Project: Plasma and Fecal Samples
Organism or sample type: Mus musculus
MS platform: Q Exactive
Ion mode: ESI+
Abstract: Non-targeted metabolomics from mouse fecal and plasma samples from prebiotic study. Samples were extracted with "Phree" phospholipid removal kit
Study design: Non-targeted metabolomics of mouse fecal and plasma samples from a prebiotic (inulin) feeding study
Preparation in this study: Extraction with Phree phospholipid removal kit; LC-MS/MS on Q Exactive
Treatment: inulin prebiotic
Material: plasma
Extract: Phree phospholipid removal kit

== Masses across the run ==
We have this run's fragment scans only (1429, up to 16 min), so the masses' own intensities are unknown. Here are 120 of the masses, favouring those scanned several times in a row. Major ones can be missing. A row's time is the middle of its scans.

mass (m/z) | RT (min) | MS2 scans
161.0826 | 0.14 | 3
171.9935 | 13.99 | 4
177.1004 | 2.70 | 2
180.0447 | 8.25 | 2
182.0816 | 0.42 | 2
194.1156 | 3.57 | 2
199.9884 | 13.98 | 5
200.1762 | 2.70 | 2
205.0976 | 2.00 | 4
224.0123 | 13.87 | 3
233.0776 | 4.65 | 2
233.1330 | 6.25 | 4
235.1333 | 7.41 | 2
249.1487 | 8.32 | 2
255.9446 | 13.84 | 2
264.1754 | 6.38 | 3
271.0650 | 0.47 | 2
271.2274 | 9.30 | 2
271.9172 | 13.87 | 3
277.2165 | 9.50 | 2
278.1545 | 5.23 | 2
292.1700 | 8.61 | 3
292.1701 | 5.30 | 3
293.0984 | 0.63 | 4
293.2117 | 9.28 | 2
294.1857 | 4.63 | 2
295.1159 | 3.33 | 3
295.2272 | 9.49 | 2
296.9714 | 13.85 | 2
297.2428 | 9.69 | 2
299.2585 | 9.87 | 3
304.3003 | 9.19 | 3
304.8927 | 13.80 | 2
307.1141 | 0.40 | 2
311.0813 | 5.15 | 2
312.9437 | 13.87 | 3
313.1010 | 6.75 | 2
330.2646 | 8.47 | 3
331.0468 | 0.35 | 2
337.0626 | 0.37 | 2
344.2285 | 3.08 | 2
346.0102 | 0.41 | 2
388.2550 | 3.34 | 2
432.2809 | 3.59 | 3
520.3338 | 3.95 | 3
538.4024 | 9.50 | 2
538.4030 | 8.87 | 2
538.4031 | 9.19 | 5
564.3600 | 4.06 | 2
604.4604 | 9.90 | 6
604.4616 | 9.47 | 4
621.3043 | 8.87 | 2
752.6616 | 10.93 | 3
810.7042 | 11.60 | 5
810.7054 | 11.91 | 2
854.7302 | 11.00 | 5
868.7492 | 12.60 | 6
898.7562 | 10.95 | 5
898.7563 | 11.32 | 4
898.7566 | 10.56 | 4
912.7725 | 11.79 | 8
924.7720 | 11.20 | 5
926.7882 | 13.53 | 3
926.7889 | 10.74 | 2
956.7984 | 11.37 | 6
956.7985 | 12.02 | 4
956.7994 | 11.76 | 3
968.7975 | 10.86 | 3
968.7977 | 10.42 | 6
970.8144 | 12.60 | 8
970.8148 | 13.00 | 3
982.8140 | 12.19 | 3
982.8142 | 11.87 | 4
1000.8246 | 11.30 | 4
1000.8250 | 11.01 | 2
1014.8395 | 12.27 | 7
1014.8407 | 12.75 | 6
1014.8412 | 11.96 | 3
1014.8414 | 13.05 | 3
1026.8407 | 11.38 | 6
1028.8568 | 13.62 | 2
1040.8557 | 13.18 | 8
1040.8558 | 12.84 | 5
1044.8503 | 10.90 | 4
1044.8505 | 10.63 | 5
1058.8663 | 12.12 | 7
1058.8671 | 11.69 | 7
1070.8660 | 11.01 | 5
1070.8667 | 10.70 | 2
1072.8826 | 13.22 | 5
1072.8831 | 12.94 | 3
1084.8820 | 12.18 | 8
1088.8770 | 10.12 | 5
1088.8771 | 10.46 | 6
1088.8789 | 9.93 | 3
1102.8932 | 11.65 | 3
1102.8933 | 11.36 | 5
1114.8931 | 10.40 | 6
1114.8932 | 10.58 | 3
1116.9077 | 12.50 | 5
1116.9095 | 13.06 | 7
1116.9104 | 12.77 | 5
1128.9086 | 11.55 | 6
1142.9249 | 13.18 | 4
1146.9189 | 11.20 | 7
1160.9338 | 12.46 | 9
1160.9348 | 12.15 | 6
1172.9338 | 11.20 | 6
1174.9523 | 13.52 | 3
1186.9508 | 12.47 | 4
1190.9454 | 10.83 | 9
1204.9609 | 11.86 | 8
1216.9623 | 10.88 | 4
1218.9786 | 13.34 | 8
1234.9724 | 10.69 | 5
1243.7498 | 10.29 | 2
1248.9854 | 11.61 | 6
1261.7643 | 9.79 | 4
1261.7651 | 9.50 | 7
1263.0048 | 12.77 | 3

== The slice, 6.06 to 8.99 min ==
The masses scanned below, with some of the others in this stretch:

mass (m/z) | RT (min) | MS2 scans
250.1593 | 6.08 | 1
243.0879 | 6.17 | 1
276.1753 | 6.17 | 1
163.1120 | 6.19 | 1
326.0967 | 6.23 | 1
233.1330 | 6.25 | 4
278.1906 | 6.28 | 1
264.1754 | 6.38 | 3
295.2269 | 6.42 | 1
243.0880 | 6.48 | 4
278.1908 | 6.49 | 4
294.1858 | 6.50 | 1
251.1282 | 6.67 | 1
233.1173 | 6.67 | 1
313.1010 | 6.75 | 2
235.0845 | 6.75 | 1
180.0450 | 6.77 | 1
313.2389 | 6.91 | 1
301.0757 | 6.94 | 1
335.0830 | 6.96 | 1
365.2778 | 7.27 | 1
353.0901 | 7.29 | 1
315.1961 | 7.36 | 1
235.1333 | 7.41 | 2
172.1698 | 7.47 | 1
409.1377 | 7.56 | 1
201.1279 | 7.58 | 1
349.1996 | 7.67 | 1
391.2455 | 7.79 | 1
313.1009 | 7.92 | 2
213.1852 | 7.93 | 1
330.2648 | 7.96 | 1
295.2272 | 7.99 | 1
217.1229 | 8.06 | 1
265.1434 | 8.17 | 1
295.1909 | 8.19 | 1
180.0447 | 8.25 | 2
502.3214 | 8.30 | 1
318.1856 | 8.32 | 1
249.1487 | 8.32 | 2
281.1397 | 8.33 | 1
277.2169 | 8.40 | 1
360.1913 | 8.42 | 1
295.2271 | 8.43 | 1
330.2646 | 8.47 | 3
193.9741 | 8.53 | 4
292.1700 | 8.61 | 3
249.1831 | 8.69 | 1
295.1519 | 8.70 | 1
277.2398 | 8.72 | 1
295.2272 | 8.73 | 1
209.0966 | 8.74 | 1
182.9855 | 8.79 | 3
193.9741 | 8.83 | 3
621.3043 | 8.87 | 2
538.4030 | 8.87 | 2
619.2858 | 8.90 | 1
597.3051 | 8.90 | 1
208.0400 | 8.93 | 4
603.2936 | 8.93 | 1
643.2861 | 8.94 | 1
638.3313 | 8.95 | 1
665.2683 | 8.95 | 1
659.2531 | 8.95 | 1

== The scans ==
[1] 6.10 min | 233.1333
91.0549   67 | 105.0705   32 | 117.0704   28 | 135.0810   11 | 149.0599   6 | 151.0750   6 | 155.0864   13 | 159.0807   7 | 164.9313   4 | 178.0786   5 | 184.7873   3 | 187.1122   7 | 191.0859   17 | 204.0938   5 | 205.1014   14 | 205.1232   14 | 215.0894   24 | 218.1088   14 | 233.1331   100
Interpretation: The ion is C18H17+.
Assigned peaks: 233.1331: C18H17+ precursor; 218.1088: C17H14+•; 205.1014: C16H13+ loss of C2H4; 191.0859: C15H11+ loss of C3H6; 155.0864: C12H11+ loss of C6H6; 117.0704: C9H9+; 105.0705: C8H9+; 91.0549: C7H7+

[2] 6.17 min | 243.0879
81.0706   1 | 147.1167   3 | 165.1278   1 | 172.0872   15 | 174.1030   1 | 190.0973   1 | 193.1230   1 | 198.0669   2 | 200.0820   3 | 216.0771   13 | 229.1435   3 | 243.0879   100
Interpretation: lumichrome, C12H10N4O2, [M+H]+, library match (level 2). SMILES Cc1cc2nc3nc(O)nc(O)c3nc2cc1C.
Assigned peaks: 243.0879: C12H11N4O2+ precursor; 216.0771: C11H10N3O2+ loss of HCN; 200.0820: C11H10N3O+ loss of HNCO; 198.0669: C11H8N3O+ loss of CH3NO; 172.0872: C10H10N3+ loss of C2HNO2

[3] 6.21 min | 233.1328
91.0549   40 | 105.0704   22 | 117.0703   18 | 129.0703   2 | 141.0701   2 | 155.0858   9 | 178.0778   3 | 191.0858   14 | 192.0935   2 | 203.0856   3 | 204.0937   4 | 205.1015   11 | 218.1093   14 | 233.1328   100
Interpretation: The ion is C18H17+.
Assigned peaks: 233.1328: C18H17+ precursor; 218.1093: C17H14+•; 205.1015: C16H13+ loss of C2H4; 204.0937: C16H12+•; 203.0856: C16H11+ loss of C2H6; 191.0858: C15H11+ loss of C3H6; 155.0858: C12H11+ loss of C6H6; 141.0701: C11H9+ loss of C7H8; 129.0703: C10H9+; 117.0703: C9H9+; 105.0704: C8H9+; 91.0549: C7H7+

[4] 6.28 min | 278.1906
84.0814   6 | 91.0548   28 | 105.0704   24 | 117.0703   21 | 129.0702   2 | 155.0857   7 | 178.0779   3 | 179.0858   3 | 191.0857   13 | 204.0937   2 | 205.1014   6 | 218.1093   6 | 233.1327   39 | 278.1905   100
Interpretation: Neutral formula C20H23N ([M+H]+); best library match Amitriptyline, SMILES CN(C)CCC=C1c2ccccc2CCc2ccccc21. Stereochemistry is not determined.
Assigned peaks: 278.1905: C20H24N+ precursor; 233.1327: C18H17+ loss of C2H7N; 218.1093: C17H14+•; 205.1014: C16H13+ from *C=C1c2ccccc2CCc2ccccc21; 191.0857: C15H11+ loss of C5H13N; 179.0858: C14H11+ loss of C6H13N; 155.0857: C12H11+; 129.0702: C10H9+; 117.0703: C9H9+; 105.0704: C8H9+; 91.0548: C7H7+ benzyl/tropylium; 84.0814: C5H10N+

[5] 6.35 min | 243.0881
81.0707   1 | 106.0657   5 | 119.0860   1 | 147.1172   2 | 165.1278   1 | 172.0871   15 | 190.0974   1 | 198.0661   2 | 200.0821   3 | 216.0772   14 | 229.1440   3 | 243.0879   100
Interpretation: Formula C12H10N4O2, ion [M+H]+. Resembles lumichrome (Cc1cc2nc3nc(O)nc(O)c3nc2cc1C) but not peak for peak; possibly an isomer.
Assigned peaks: 243.0879: C12H11N4O2+ precursor; 216.0772: C11H10N3O2+ loss of HCN; 200.0821: C11H10N3O+ loss of HNCO; 198.0661: C11H8N3O+ loss of CH3NO; 172.0871: C10H10N3+ loss of C2HNO2

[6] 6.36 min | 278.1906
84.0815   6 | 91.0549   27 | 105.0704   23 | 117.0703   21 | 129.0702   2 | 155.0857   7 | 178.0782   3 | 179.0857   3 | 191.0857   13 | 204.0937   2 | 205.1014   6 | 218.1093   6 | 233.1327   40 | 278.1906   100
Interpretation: Level 2: Amitriptyline | C20H23N | [M+H]+ | CN(C)CCC=C1c2ccccc2CCc2ccccc21.
Assigned peaks: 278.1906: C20H24N+ precursor; 233.1327: C18H17+ loss of C2H7N; 218.1093: C17H14+•; 205.1014: C16H13+ from *C=C1c2ccccc2CCc2ccccc21; 191.0857: C15H11+ loss of C5H13N; 179.0857: C14H11+ loss of C6H13N; 155.0857: C12H11+; 129.0702: C10H9+; 117.0703: C9H9+; 105.0704: C8H9+; 91.0549: C7H7+ benzyl/tropylium; 84.0815: C5H10N+

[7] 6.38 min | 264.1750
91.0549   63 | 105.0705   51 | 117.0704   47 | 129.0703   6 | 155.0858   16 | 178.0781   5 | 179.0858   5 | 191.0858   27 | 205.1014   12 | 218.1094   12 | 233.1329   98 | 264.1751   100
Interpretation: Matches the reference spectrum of Nortriptyline. Formula C19H21N, ion [M+H]+, structure CNCCC=C1c2ccccc2CCc2ccccc21.
Assigned peaks: 264.1751: C19H22N+ precursor; 233.1329: C18H17+ loss of CH5N; 218.1094: C17H14+•; 205.1014: C16H13+ from *C=C1c2ccccc2CCc2ccccc21; 191.0858: C15H11+ loss of C4H11N; 179.0858: C14H11+ loss of C5H11N; 155.0858: C12H11+; 129.0703: C10H9+; 117.0704: C9H9+; 105.0705: C8H9+; 91.0549: C7H7+ benzyl/tropylium

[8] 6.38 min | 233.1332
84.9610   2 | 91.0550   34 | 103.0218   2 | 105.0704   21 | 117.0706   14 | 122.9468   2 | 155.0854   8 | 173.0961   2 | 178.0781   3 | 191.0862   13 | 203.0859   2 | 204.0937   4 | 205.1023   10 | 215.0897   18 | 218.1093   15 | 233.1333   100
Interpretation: The ion is C18H17+.
Assigned peaks: 233.1333: C18H17+ precursor; 218.1093: C17H14+•; 205.1023: C16H13+ loss of C2H4; 204.0937: C16H12+•; 203.0859: C16H11+ loss of C2H6; 191.0862: C15H11+ loss of C3H6; 155.0854: C12H11+ loss of C6H6; 117.0706: C9H9+; 105.0704: C8H9+; 91.0550: C7H7+
Possible structures (probability): C=CC=C1c2ccccc2CCc2ccccc21 as [M+H]+ 11%; OCCC=C1c2ccccc2CCc2ccccc21 as [M+H-H2O]+ 3%; other 86%

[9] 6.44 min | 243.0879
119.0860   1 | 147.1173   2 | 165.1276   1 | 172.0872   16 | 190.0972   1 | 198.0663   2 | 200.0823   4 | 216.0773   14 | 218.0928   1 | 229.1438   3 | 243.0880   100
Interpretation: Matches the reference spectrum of lumichrome. Formula C12H10N4O2, ion [M+H]+, structure Cc1cc2nc3nc(O)nc(O)c3nc2cc1C.
Assigned peaks: 243.0880: C12H11N4O2+ precursor; 216.0773: C11H10N3O2+ loss of HCN; 200.0823: C11H10N3O+ loss of HNCO; 198.0663: C11H8N3O+ loss of CH3NO; 172.0872: C10H10N3+ loss of C2HNO2

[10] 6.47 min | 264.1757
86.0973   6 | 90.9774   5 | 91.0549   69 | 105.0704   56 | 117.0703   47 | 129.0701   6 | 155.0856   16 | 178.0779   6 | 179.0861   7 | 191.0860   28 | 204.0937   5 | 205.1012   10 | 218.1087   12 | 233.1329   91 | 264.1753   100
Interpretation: Level 2: Nortriptyline | C19H21N | [M+H]+ | CNCCC=C1c2ccccc2CCc2ccccc21 No standard was run, so an isomer is possible.
Assigned peaks: 264.1753: C19H22N+ precursor; 233.1329: C18H17+ loss of CH5N; 218.1087: C17H14+•; 205.1012: C16H13+ from *C=C1c2ccccc2CCc2ccccc21; 191.0860: C15H11+ loss of C4H11N; 179.0861: C14H11+ loss of C5H11N; 155.0856: C12H11+; 129.0701: C10H9+; 117.0703: C9H9+; 105.0704: C8H9+; 91.0549: C7H7+ benzyl/tropylium

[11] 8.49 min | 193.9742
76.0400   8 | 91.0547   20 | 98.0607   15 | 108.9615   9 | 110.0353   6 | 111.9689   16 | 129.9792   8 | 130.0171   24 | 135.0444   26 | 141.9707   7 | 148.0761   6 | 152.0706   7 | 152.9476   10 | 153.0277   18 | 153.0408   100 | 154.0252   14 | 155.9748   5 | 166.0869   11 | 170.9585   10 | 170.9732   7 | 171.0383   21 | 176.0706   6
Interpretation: Formula: undetermined. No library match.

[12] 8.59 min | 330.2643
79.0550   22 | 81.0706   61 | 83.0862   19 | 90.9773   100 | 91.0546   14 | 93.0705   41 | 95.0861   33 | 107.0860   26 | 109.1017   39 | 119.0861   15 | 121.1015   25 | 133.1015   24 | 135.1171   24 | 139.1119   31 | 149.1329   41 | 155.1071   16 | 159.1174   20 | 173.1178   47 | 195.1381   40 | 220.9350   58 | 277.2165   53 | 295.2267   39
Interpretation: Likely formula C18H32O4 ([M+NH4]+, ion C18H36NO4+).
Assigned peaks: 295.2267: C18H31O3+ loss of H2O + NH3; 277.2165: C18H29O2+ loss of 2 H2O + NH3; 173.1178: C9H17O3+; 159.1174: C12H15+; 155.1071: C9H15O2+; 149.1329: C11H17+; 139.1119: C9H15O+; 135.1171: C10H15+; 133.1015: C10H13+; 121.1015: C9H13+; 119.0861: C9H11+; 109.1017: C8H13+; 107.0860: C8H11+; 95.0861: C7H11+; 93.0705: C7H9+; 91.0546: C7H7+; 83.0862: C6H11+; 81.0706: C6H9+; 79.0550: C6H7+

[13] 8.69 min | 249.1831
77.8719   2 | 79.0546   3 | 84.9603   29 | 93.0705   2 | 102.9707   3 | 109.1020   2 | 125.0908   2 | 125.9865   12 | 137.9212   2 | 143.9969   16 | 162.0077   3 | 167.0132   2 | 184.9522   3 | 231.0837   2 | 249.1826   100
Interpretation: Low-mass fragments fit 109.1020 C8H13+. Formula: undetermined. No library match.

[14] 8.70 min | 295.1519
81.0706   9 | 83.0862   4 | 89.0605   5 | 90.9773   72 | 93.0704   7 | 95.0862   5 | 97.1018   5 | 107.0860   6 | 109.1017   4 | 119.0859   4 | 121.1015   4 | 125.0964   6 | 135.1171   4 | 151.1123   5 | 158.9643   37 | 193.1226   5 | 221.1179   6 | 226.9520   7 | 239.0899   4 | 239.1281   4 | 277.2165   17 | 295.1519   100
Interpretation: Low-mass fragments fit 151.1123 C10H15O+, 135.1171 C10H15+, 125.0964 C8H13O+, 121.1015 C9H13+, 119.0859 C9H11+, 109.1017 C8H13+, 107.0860 C8H11+, 97.1018 C7H13+, 95.0862 C7H11+, 93.0704 C7H9+, 89.0605 C4H9O2+, 83.0862 C6H11+, 81.0706 C6H9+. Formula: undetermined. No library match.

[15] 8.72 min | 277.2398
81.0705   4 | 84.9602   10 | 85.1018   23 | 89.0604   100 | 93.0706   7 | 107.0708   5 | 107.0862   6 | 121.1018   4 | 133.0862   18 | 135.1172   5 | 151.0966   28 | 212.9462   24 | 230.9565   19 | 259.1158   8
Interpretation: Low-mass fragments fit 107.0708 C4H11O3+, 89.0604 C4H9O2+, 85.1018 C6H13+. Possible markers: 89.0604 (polyethylene glycol unit). Formula: undetermined. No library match.

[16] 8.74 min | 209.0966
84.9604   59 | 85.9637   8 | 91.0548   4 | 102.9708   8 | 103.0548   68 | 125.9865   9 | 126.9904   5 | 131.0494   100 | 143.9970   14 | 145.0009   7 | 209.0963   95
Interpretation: Tentatively Chalcone, O=C(C=Cc1ccccc1)c1ccccc1 (C15H12O, [M+H]+).
Assigned peaks: 209.0963: C15H13O+ precursor; 131.0494: C9H7O+ loss of C6H6; 103.0548: C8H7+; 91.0548: C7H7+
Possible structures for C15H12O [M+H]+ (probability): Chalcone, O=C(C=Cc1ccccc1)c1ccccc1 59%; 3,3-diphenylprop-1-en-1-one, O=C=CC(c1ccccc1)c1ccccc1 5%; other 36%

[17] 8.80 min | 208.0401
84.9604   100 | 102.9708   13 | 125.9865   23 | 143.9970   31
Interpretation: Likely calcium adduct ion: CaC7H10N3O2+.

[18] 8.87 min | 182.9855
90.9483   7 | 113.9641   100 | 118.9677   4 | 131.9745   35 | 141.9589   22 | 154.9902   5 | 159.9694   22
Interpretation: Reads as inorganic or metal-containing ion.

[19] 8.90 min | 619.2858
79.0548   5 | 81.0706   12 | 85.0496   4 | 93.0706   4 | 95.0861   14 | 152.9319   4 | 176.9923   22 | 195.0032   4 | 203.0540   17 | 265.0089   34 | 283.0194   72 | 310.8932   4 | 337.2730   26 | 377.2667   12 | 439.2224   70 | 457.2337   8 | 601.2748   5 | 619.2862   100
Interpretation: A weak lead: LPI 18:2, C27H49O12P, [M+Na]+.
Assigned peaks: 619.2862: C27H49NaO12P+ precursor; 601.2748: C27H47NaO11P+ loss of H2O; 457.2337: C21H39NaO7P+; 439.2224: C21H37NaO6P+; 377.2667: C21H38NaO4+; 337.2730: C19H38NaO3+; 283.0194: C6H13NaO9P+; 265.0089: C6H11NaO8P+; 203.0540: C6H12NaO6+; 195.0032: C3H9NaO6P+; 176.9923: C3H7NaO5P+; 95.0861: C7H11+; 93.0706: C7H9+; 81.0706: C6H9+; 79.0548: C6H7+

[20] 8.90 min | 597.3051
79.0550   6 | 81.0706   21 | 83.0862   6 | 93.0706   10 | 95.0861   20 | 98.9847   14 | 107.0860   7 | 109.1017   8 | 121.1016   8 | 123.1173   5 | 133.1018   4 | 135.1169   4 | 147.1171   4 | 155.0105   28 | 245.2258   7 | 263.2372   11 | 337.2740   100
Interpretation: Appears at about the same time as scan 19, and together they fit one molecule, C27H49O12P, as [M+Na]+ there and [M+H]+ here. A weak lead: LPI 18:2, C27H49O12P, [M+H]+.
Assigned peaks: 337.2740: C21H37O3+; 263.2372: C18H31O+; 155.0105: C3H8O5P+; 147.1171: C11H15+; 135.1169: C10H15+; 133.1018: C10H13+; 123.1173: C9H15+; 121.1016: C9H13+; 109.1017: C8H13+; 107.0860: C8H11+; 98.9847: H4O4P+; 95.0861: C7H11+; 93.0706: C7H9+; 83.0862: C6H11+; 81.0706: C6H9+; 79.0550: C6H7+

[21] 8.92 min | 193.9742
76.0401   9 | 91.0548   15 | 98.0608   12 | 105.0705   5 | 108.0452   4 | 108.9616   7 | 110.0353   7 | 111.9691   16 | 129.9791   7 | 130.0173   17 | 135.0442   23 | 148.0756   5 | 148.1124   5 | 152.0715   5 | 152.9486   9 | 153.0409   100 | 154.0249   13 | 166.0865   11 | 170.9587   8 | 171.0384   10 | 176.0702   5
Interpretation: Formula: undetermined. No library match.

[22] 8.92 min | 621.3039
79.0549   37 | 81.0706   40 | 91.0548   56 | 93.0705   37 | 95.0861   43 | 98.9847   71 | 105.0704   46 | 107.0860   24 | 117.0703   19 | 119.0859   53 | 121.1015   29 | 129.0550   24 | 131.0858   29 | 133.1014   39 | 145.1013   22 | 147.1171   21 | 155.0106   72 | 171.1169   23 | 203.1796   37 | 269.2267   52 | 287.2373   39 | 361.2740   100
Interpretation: A weak lead: LPI 20:4, C29H49O12P, [M+H]+.
Assigned peaks: 361.2740: C23H37O3+; 287.2373: C20H31O+; 269.2267: C20H29+; 203.1796: C15H23+; 171.1169: C13H15+; 155.0106: C3H8O5P+; 147.1171: C11H15+; 145.1013: C11H13+; 133.1014: C10H13+; 131.0858: C10H11+; 129.0550: C6H9O3+; 121.1015: C9H13+; 119.0859: C9H11+; 117.0703: C9H9+; 107.0860: C8H11+; 105.0704: C8H9+; 98.9847: H4O4P+; 95.0861: C7H11+; 93.0705: C7H9+; 91.0548: C7H7+; 81.0706: C6H9+; 79.0549: C6H7+

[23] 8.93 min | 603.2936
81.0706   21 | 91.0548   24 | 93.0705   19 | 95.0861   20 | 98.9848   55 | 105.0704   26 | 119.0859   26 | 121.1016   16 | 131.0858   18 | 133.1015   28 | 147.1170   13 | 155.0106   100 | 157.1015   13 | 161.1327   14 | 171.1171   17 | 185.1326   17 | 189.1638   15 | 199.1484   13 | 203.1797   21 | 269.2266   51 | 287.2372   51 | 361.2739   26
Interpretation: Comes out with scan 22, and the two masses fit one molecule, C29H49O12P, as [M+H]+ there and [M+H-H2O]+ here. The ion is then C29H48O11P+.
Assigned peaks: 361.2739: C23H37O3+; 287.2372: C20H31O+; 269.2266: C20H29+; 203.1797: C15H23+; 199.1484: C15H19+; 189.1638: C14H21+; 185.1326: C14H17+; 171.1171: C13H15+; 161.1327: C12H17+; 157.1015: C12H13+; 155.0106: C3H8O5P+; 147.1170: C11H15+; 133.1015: C10H13+; 131.0858: C10H11+; 121.1016: C9H13+; 119.0859: C9H11+; 105.0704: C8H9+; 98.9848: H4O4P+; 95.0861: C7H11+; 93.0705: C7H9+; 91.0548: C7H7+; 81.0706: C6H9+

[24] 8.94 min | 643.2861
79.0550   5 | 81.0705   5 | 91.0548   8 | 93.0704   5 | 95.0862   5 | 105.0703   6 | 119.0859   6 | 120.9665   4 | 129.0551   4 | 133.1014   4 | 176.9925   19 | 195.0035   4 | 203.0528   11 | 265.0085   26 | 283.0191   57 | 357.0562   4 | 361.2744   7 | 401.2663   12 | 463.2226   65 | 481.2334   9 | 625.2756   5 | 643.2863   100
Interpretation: Appears at about the same time as scan 22, and the two masses fit one molecule, C29H49O12P, as [M+H]+ there and [M+Na]+ here. A weak lead: LPI 20:4, C29H49O12P, [M+Na]+.
Assigned peaks: 643.2863: C29H49NaO12P+ precursor; 625.2756: C29H47NaO11P+ loss of H2O; 481.2334: C23H39NaO7P+; 463.2226: C23H37NaO6P+; 361.2744: C23H37O3+; 357.0562: C9H19NaO11P+; 283.0191: C6H13NaO9P+; 265.0085: C6H11NaO8P+; 203.0528: C6H12NaO6+; 195.0035: C3H9NaO6P+; 176.9925: C3H7NaO5P+; 133.1014: C10H13+; 129.0551: C6H9O3+; 119.0859: C9H11+; 105.0703: C8H9+; 95.0862: C7H11+; 93.0704: C7H9+; 91.0548: C7H7+; 81.0705: C6H9+; 79.0550: C6H7+

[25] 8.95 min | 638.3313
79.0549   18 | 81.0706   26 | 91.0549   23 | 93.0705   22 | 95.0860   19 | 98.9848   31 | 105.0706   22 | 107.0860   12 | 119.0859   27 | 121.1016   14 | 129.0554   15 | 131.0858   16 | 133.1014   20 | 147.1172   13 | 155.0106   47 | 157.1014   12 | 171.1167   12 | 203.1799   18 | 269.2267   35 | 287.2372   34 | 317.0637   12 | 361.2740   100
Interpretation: Elutes with scan 22, and together they fit one molecule, C29H49O12P, as [M+H]+ there and [M+NH4]+ here. A weak lead: LPI 20:4, C29H49O12P, [M+NH4]+.
Assigned peaks: 361.2740: C23H37O3+; 317.0637: C9H18O10P+; 287.2372: C20H31O+; 269.2267: C20H29+; 203.1799: C15H23+; 171.1167: C13H15+; 157.1014: C12H13+; 155.0106: C3H8O5P+; 147.1172: C11H15+; 133.1014: C10H13+; 131.0858: C10H11+; 129.0554: C6H9O3+; 121.1016: C9H13+; 119.0859: C9H11+; 107.0860: C8H11+; 105.0706: C8H9+; 98.9848: H4O4P+; 95.0860: C7H11+; 93.0705: C7H9+; 91.0549: C7H7+; 81.0706: C6H9+; 79.0549: C6H7+

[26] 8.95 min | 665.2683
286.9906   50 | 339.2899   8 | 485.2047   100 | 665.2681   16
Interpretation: Losses from the precursor: C6H12O6 to 485.2047. Tentative formulas, best first: C33H42N2NaO11+ 0.13. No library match.

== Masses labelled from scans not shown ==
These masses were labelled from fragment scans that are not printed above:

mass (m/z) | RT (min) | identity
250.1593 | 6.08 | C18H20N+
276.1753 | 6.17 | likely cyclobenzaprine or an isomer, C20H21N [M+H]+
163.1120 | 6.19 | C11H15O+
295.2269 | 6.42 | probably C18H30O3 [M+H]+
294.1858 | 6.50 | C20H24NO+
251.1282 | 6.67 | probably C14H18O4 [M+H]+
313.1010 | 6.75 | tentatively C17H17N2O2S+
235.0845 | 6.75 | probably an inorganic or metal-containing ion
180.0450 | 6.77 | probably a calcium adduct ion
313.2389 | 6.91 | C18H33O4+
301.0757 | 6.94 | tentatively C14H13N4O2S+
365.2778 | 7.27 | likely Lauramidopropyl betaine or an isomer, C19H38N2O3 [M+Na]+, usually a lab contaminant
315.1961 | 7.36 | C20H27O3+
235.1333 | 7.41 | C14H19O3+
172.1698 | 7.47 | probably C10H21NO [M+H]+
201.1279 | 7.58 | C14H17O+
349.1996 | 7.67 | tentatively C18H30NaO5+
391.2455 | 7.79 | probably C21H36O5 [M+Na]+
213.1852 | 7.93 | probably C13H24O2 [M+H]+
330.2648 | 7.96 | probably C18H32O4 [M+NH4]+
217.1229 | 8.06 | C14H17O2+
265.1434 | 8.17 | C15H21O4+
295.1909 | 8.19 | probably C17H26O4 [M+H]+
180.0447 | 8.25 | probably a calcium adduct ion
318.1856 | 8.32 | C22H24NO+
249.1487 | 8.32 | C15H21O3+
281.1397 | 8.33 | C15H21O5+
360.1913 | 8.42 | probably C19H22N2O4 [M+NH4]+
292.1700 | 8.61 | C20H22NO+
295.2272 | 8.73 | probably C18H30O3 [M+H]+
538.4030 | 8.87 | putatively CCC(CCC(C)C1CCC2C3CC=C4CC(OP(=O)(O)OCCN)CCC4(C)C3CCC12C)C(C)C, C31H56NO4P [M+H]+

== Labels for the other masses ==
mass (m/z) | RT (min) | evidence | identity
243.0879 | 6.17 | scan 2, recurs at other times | putatively lumichrome, C12H10N4O2 [M+H]+ (perhaps background, or a peak's tail)
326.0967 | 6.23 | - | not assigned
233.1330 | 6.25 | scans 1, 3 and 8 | C18H17+
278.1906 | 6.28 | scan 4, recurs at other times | putatively Amitriptyline, C20H23N [M+H]+ (perhaps background, or a peak's tail)
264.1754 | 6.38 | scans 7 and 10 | putatively Nortriptyline, C19H21N [M+H]+
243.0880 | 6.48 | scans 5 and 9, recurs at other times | putatively lumichrome, C12H10N4O2 [M+H]+ (perhaps background, or a peak's tail)
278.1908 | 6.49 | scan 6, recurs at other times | putatively Amitriptyline, C20H23N [M+H]+ (perhaps background, or a peak's tail)
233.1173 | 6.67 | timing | probably [M+H-H2O]+ of the molecule that gives 251.1282 (C14H18O4)
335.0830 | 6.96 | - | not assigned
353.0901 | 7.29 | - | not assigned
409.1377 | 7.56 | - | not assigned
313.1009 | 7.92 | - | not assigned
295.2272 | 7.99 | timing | probably [M+H-H2O]+ of the molecule that gives 330.2648 (C18H32O4)
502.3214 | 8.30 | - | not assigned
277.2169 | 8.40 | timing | probably [M+H-2H2O]+ of the molecule that gives 330.2646 (C18H32O4)
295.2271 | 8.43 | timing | probably [M+H-H2O]+ of the molecule that gives 330.2646 (C18H32O4)
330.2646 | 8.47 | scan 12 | probably C18H32O4 [M+NH4]+
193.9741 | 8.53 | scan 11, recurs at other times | not assigned (perhaps background, or a peak's tail)
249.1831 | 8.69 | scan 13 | not assigned
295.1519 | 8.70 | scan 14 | not assigned
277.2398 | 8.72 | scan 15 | not assigned
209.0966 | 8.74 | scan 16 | tentatively Chalcone, C15H12O [M+H]+
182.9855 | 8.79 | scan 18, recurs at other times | probably an inorganic or metal-containing ion (perhaps background, or a peak's tail)
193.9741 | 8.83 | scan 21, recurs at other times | not assigned (perhaps background, or a peak's tail)
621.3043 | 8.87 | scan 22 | tentatively LPI 20:4, C29H49O12P [M+H]+
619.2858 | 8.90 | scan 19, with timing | probably [M+Na]+ of the molecule that gives 597.3051 (tentatively LPI 18:2)
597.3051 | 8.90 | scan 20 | tentatively LPI 18:2, C27H49O12P [M+H]+
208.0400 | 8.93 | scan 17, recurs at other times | probably a calcium adduct ion (perhaps background, or a peak's tail)
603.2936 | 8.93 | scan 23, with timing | probably [M+H-H2O]+ of the molecule that gives 621.3043 (tentatively LPI 20:4)
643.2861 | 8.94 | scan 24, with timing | probably [M+Na]+ of the molecule that gives 621.3043 (tentatively LPI 20:4)
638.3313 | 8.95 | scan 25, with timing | probably [M+NH4]+ of the molecule that gives 621.3043 (tentatively LPI 20:4)
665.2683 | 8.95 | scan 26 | not assigned
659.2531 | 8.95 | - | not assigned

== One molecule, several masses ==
- At 6.67 min, 2 masses probably come from one molecule, C14H18O4: 251.1282 [M+H]+ and 233.1173 [M+H-H2O]+.
- At 7.96 min, 2 masses probably come from one molecule, C18H32O4: 330.2648 [M+NH4]+ and 295.2272 [M+H-H2O]+.
- At 8.47 min, 3 masses probably come from one molecule, C18H32O4: 330.2646 [M+NH4]+, 295.2271 [M+H-H2O]+ and 277.2169 [M+H-2H2O]+.
- At 8.87 min, 4 masses probably come from one molecule, tentatively LPI 20:4 (C29H49O12P): 621.3043 [M+H]+, 643.2861 [M+Na]+, 638.3313 [M+NH4]+ and 603.2936 [M+H-H2O]+.
- At 8.90 min, 2 masses probably come from one molecule, tentatively LPI 18:2 (C27H49O12P): 597.3051 [M+H]+ and 619.2858 [M+Na]+.